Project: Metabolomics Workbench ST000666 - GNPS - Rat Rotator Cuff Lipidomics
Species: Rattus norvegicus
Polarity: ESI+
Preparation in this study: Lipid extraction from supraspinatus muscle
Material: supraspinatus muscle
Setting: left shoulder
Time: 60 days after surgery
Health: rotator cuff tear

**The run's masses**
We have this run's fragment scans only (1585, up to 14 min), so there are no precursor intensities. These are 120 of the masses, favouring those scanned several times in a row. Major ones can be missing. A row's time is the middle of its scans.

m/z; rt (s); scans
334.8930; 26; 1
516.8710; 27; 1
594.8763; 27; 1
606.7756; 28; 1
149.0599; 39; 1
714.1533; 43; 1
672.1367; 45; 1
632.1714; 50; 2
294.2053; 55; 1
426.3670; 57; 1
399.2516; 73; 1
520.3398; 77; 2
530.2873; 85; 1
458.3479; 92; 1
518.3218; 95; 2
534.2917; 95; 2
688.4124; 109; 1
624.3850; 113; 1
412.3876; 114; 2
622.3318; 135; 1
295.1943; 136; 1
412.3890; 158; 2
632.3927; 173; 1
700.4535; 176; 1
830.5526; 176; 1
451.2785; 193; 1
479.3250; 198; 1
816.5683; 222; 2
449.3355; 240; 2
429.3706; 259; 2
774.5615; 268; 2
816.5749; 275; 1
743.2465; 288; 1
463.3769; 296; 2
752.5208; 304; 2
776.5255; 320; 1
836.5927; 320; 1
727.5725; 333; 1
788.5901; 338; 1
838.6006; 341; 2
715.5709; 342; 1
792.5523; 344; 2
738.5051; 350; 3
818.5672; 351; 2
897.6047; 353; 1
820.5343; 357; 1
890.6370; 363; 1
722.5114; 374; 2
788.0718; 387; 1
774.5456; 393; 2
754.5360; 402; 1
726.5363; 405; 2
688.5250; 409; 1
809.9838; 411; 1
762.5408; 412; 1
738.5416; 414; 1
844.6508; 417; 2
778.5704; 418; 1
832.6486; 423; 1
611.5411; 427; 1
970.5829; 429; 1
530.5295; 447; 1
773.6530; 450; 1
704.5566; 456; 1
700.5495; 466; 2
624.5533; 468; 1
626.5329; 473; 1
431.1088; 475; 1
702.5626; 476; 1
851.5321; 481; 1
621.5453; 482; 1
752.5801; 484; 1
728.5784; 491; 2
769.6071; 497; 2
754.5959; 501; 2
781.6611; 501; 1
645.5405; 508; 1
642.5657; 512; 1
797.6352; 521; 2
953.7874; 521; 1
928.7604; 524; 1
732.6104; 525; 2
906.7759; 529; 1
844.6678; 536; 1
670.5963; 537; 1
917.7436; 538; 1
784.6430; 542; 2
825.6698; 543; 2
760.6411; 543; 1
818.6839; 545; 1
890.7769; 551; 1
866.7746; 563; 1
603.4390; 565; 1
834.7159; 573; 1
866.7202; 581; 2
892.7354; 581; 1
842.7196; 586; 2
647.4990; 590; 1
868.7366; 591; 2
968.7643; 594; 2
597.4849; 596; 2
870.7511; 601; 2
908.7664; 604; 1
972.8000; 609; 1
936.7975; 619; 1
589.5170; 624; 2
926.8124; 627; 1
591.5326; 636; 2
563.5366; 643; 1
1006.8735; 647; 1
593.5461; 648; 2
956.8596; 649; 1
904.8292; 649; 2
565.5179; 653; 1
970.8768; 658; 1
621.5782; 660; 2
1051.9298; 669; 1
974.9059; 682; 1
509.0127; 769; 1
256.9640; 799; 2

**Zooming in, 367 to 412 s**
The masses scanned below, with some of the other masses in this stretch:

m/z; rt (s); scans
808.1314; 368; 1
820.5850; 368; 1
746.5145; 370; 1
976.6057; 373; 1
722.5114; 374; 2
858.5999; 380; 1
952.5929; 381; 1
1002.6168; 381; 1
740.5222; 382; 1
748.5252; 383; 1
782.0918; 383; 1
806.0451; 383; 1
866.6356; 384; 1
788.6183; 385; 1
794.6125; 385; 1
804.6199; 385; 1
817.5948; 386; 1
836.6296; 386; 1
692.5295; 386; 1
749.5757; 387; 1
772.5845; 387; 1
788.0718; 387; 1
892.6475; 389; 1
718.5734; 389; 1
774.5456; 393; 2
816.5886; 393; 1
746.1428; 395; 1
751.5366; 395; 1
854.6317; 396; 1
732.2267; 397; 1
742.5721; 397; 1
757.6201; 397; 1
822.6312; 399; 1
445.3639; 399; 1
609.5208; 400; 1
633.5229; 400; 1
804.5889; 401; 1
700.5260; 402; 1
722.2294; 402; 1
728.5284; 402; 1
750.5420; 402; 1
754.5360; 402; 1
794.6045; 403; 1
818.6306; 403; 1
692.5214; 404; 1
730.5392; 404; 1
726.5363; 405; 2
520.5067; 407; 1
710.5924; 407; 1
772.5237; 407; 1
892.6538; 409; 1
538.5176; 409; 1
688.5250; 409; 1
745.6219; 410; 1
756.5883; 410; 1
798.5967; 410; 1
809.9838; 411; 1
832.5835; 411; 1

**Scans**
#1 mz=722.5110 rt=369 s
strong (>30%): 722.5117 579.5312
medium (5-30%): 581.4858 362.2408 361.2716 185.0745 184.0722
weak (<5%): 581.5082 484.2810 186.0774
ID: Tentative composition C41H73NO7P+. Confidence 0.78. Likely class: Glycerophospholipids.
Assigned peaks: 722.5117 = C41H73NO7P+ (precursor) | 579.5312 = C37H71O4+ | 361.2716 = C23H37O3+ | 184.0722 = C5H15NO4P+

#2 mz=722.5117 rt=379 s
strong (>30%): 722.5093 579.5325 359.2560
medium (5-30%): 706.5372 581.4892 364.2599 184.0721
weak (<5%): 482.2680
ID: The ion is C41H73NO7P+. Confidence 0.97.
Assigned peaks: 722.5093 = C41H73NO7P+ (precursor) | 579.5325 = C37H71O4+ | 364.2599 = C18H39NO4P+ | 359.2560 = C23H35O3+ | 184.0721 = C5H15NO4P+

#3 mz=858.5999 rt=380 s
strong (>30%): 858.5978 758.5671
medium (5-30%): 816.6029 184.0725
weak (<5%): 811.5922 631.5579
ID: Fragments are those of a phosphatidylcholine. Mass fits PC 42:8, C50H84NO8P, as [M+H]+.
Assigned peaks: 858.5978 = C50H85NO8P+ (precursor) | 816.6029 = C49H85O7P+• | 184.0725 = C5H15NO4P+

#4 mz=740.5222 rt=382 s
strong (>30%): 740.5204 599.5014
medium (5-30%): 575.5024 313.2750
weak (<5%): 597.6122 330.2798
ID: Lipid: PE 36:4 (C41H74NO8P, [M+H]+).
Assigned peaks: 740.5204 = C41H75NO8P+ (precursor) | 599.5014 = C39H67O4+ | 575.5024 = C37H67O4+ | 313.2750 = C19H37O3+

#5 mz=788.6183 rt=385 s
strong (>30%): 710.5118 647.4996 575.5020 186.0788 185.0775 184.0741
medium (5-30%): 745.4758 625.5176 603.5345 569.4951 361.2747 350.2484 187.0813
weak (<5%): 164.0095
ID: Lipid: PC 36:1 (C44H86NO8P, [M+H]+).
Assigned peaks: 647.4996 = C36H72O7P+ | 603.5345 = C39H71O4+ | 575.5020 = C37H67O4+ | 361.2747 = C23H37O3+ | 350.2484 = C24H32NO+ | 184.0741 = C5H15NO4P+

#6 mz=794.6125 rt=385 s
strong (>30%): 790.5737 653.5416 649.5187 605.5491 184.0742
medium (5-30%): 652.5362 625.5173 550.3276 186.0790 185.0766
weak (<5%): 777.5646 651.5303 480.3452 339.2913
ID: Tentative composition C45H85N3O6P+. This ion alone may not settle the call.

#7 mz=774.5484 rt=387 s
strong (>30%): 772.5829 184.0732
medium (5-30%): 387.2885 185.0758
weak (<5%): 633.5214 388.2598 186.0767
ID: Tentative composition C45H77NO7P+.

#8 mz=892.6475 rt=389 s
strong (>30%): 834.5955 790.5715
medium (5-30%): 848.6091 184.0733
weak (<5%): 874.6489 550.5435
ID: Tentative composition C48H92NO13+. What was isolated is the M+2 isotope of that ion. Confidence 0.51.

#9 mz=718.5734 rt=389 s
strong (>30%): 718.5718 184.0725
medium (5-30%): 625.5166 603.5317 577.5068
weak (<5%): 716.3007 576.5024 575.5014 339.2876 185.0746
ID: ether phosphatidylcholine; PC O-32:1; C40H80NO7P; [M+H]+.
Assigned peaks: 718.5718 = C40H81NO7P+ (precursor) | 625.5166 = C34H74O7P+ loss of C6H7N | 603.5317 = C39H71O4+ | 339.2876 = C21H39O3+ | 184.0725 = C5H15NO4P+

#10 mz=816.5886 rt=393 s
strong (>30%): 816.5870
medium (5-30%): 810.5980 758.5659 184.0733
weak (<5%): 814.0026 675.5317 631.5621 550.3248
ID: Lipid: PC O-40:8 (C48H82NO7P, [M+H]+). Sum composition; the individual chains are not resolved.
Assigned peaks: 816.5870 = C48H83NO7P+ (precursor) | 758.5659 = C46H79O6P+• | 184.0733 = C5H15NO4P+

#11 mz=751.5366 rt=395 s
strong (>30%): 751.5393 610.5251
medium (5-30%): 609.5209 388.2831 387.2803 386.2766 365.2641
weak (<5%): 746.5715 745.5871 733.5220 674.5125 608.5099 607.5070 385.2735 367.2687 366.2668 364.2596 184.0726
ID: Candidate ion formulas, none certain: C42H76N2O7P+, score 0.20. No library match.

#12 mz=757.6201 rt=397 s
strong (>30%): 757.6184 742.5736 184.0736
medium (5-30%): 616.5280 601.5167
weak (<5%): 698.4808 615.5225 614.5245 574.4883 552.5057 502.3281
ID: Fragments are those of a sphingomyelin. Mass fits SM 38:2;O2, C43H85N2O6P, as [M+H]+. Only the total of carbons and double bonds is known.
Assigned peaks: 757.6184 = C43H86N2O6P+ (precursor) | 184.0736 = C5H15NO4P+

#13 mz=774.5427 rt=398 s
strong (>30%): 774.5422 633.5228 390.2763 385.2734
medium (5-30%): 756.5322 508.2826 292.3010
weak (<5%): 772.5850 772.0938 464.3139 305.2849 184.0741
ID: The ion is C45H77NO7P+. Confidence 1.00.
Assigned peaks: 774.5422 = C45H77NO7P+ (precursor) | 756.5322 = C45H75NO6P+ loss of H2O | 508.2826 = C27H43NO6P+ | 390.2763 = C20H41NO4P+ | 292.3010 = C20H38N+ | 184.0741 = C5H15NO4P+

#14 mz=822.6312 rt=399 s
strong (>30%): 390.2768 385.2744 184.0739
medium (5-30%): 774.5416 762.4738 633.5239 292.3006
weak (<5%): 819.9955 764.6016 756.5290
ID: [M+H]+ of PC O-40:5, C48H88NO7P (rule-based lipid annotation).
Assigned peaks: 633.5239 = C36H74O6P+ | 385.2744 = C25H37O3+ | 292.3006 = C20H38N+ | 184.0739 = C5H15NO4P+

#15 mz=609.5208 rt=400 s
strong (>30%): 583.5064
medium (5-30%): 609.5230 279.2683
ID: Candidate ion formulas, none certain: C41H69O3+, score 0.44. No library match.

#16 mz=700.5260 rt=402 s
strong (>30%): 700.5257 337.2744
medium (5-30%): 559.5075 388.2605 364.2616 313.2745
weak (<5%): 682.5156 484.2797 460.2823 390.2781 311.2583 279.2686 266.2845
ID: The ion is C39H75NO7P+. Confidence 1.00. Likely class: Glycerophospholipids.
Assigned peaks: 700.5257 = C39H75NO7P+ (precursor) | 682.5156 = C39H73NO6P+ loss of H2O | 559.5075 = C37H67O3+ | 460.2823 = C23H43NO6P+ | 388.2605 = C20H39NO4P+ | 337.2744 = C21H37O3+ | 313.2745 = C19H37O3+ | 311.2583 = C19H35O3+

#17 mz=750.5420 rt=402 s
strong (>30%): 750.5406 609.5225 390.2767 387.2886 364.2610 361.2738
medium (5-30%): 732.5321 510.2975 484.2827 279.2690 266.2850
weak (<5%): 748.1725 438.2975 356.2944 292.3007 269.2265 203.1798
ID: C43H77NO7P+; most likely C43H76NO7P as [M+H]+. No structure assigned. Confidence 0.99.
Assigned peaks: 750.5406 = C43H77NO7P+ (precursor) | 732.5321 = C43H75NO6P+ loss of H2O | 510.2975 = C27H45NO6P+ | 484.2827 = C25H43NO6P+ | 387.2886 = C25H39O3+ | 361.2738 = C23H37O3+ | 279.2690 = C19H35O+ | 266.2850 = C18H36N+

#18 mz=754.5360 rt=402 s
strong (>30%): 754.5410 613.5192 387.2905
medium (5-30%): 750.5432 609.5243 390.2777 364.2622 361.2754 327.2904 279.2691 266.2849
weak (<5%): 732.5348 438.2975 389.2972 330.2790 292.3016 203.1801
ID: Lipid: PE 37:4 (C42H76NO8P, [M+H]+). Sum composition; the individual chains are not resolved.
Assigned peaks: 754.5410 = C42H77NO8P+ (precursor) | 613.5192 = C40H69O4+ | 387.2905 = C25H39O3+ | 361.2754 = C23H37O3+ | 327.2904 = C20H39O3+ | 292.3016 = C20H38N+ | 279.2691 = C19H35O+ | 266.2849 = C18H36N+

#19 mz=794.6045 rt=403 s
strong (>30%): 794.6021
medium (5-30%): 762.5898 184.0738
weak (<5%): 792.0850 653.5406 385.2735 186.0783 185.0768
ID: [M+H]+ of PC O-38:5, C46H84NO7P (rule-based lipid annotation).
Assigned peaks: 794.6021 = C46H85NO7P+ (precursor) | 184.0738 = C5H15NO4P+

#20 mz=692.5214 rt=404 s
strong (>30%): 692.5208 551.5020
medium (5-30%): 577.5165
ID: Level 3: PE 32:0 | C37H74NO8P | [M+H]+.
Assigned peaks: 692.5208 = C37H75NO8P+ (precursor) | 551.5020 = C35H67O4+

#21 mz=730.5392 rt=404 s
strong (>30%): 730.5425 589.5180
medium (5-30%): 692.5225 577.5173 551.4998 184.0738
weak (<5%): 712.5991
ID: The ion is C40H77NO8P+. Confidence 0.98.
Assigned peaks: 730.5425 = C40H77NO8P+ (precursor) | 692.5225 = C37H75NO8P+ loss of C3H2 | 589.5180 = C38H69O4+ | 577.5173 = C37H69O4+ | 551.4998 = C35H67O4+ | 184.0738 = C5H15NO4P+

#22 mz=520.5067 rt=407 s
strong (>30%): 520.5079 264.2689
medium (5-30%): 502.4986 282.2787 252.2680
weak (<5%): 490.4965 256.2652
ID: The ion is C34H66NO2+. Confidence 1.00.
Assigned peaks: 520.5079 = C34H66NO2+ (precursor) | 502.4986 = C34H64NO+ loss of H2O | 282.2787 = C18H36NO+ | 264.2689 = C18H34N+ | 252.2680 = C17H34N+

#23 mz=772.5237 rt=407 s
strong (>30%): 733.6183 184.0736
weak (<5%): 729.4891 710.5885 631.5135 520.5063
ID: Tentative composition C45H75NO7P+.

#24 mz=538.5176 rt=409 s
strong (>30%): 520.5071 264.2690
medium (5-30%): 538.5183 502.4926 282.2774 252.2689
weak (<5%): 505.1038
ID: Fragments are those of a ceramide. Mass fits Cer 18:1;O2/16:0, C34H67NO3, as [M+H]+.
Assigned peaks: 538.5183 = C34H68NO3+ (precursor) | 520.5071 = C34H66NO2+ loss of H2O | 282.2774 = C18H36NO+ | 264.2690 = C18H34N+ | 252.2689 = C17H34N+

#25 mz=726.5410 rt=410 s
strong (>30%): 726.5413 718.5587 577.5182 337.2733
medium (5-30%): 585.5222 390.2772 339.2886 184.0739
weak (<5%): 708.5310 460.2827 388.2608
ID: The ion is C41H77NO7P+. Confidence 0.99.
Assigned peaks: 726.5413 = C41H77NO7P+ (precursor) | 585.5222 = C39H69O3+ | 577.5182 = C37H69O4+ | 339.2886 = C21H39O3+ | 337.2733 = C21H37O3+ | 184.0739 = C5H15NO4P+

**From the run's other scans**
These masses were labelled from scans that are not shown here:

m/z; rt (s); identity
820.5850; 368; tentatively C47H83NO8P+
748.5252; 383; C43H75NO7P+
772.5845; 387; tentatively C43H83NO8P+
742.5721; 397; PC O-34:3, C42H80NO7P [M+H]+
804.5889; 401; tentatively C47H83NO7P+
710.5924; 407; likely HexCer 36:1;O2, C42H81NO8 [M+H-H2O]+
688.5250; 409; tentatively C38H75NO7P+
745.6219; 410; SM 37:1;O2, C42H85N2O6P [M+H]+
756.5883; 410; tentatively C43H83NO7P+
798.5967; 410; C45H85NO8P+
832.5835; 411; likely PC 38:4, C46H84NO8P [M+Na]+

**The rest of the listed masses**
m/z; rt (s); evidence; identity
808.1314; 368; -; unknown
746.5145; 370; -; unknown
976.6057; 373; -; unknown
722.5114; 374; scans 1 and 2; tentatively C41H73NO7P+
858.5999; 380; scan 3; PC 42:8, C50H84NO8P [M+H]+
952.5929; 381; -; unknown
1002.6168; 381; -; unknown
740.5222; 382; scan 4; PE 36:4, C41H74NO8P [M+H]+
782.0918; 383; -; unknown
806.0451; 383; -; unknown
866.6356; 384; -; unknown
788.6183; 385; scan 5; PC 36:1, C44H86NO8P [M+H]+
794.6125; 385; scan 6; tentatively C45H85N3O6P+
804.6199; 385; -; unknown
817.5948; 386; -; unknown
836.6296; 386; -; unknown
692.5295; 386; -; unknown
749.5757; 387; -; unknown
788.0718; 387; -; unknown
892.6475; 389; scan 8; perhaps an isotope peak of C48H92NO13+
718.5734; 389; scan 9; PC O-32:1, C40H80NO7P [M+H]+
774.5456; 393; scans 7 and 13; tentatively C45H77NO7P+
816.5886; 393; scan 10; PC O-40:8, C48H82NO7P [M+H]+
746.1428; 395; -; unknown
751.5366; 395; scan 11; unknown
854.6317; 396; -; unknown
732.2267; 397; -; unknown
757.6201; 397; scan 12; SM 38:2;O2, C43H85N2O6P [M+H]+
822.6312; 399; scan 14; PC O-40:5, C48H88NO7P [M+H]+
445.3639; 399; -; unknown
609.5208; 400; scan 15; unknown
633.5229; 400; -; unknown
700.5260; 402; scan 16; C39H75NO7P+
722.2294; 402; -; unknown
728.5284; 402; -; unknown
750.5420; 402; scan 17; probably C43H76NO7P [M+H]+
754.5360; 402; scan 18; PE 37:4, C42H76NO8P [M+H]+
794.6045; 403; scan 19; PC O-38:5, C46H84NO7P [M+H]+
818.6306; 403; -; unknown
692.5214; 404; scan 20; PE 32:0, C37H74NO8P [M+H]+
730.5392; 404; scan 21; C40H77NO8P+
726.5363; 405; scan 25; C41H77NO7P+
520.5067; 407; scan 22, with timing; probably [M+H-H2O]+ of the molecule that gives 538.5176 (Cer 18:1;O2/16:0)
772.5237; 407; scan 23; tentatively C45H75NO7P+
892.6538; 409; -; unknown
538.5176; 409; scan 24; Cer 18:1;O2/16:0, C34H67NO3 [M+H]+
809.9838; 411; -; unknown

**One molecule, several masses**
- At 409 s, 2 masses probably come from one molecule, Cer 18:1;O2/16:0 (C34H67NO3): 538.5176 [M+H]+ and 520.5067 [M+H-H2O]+.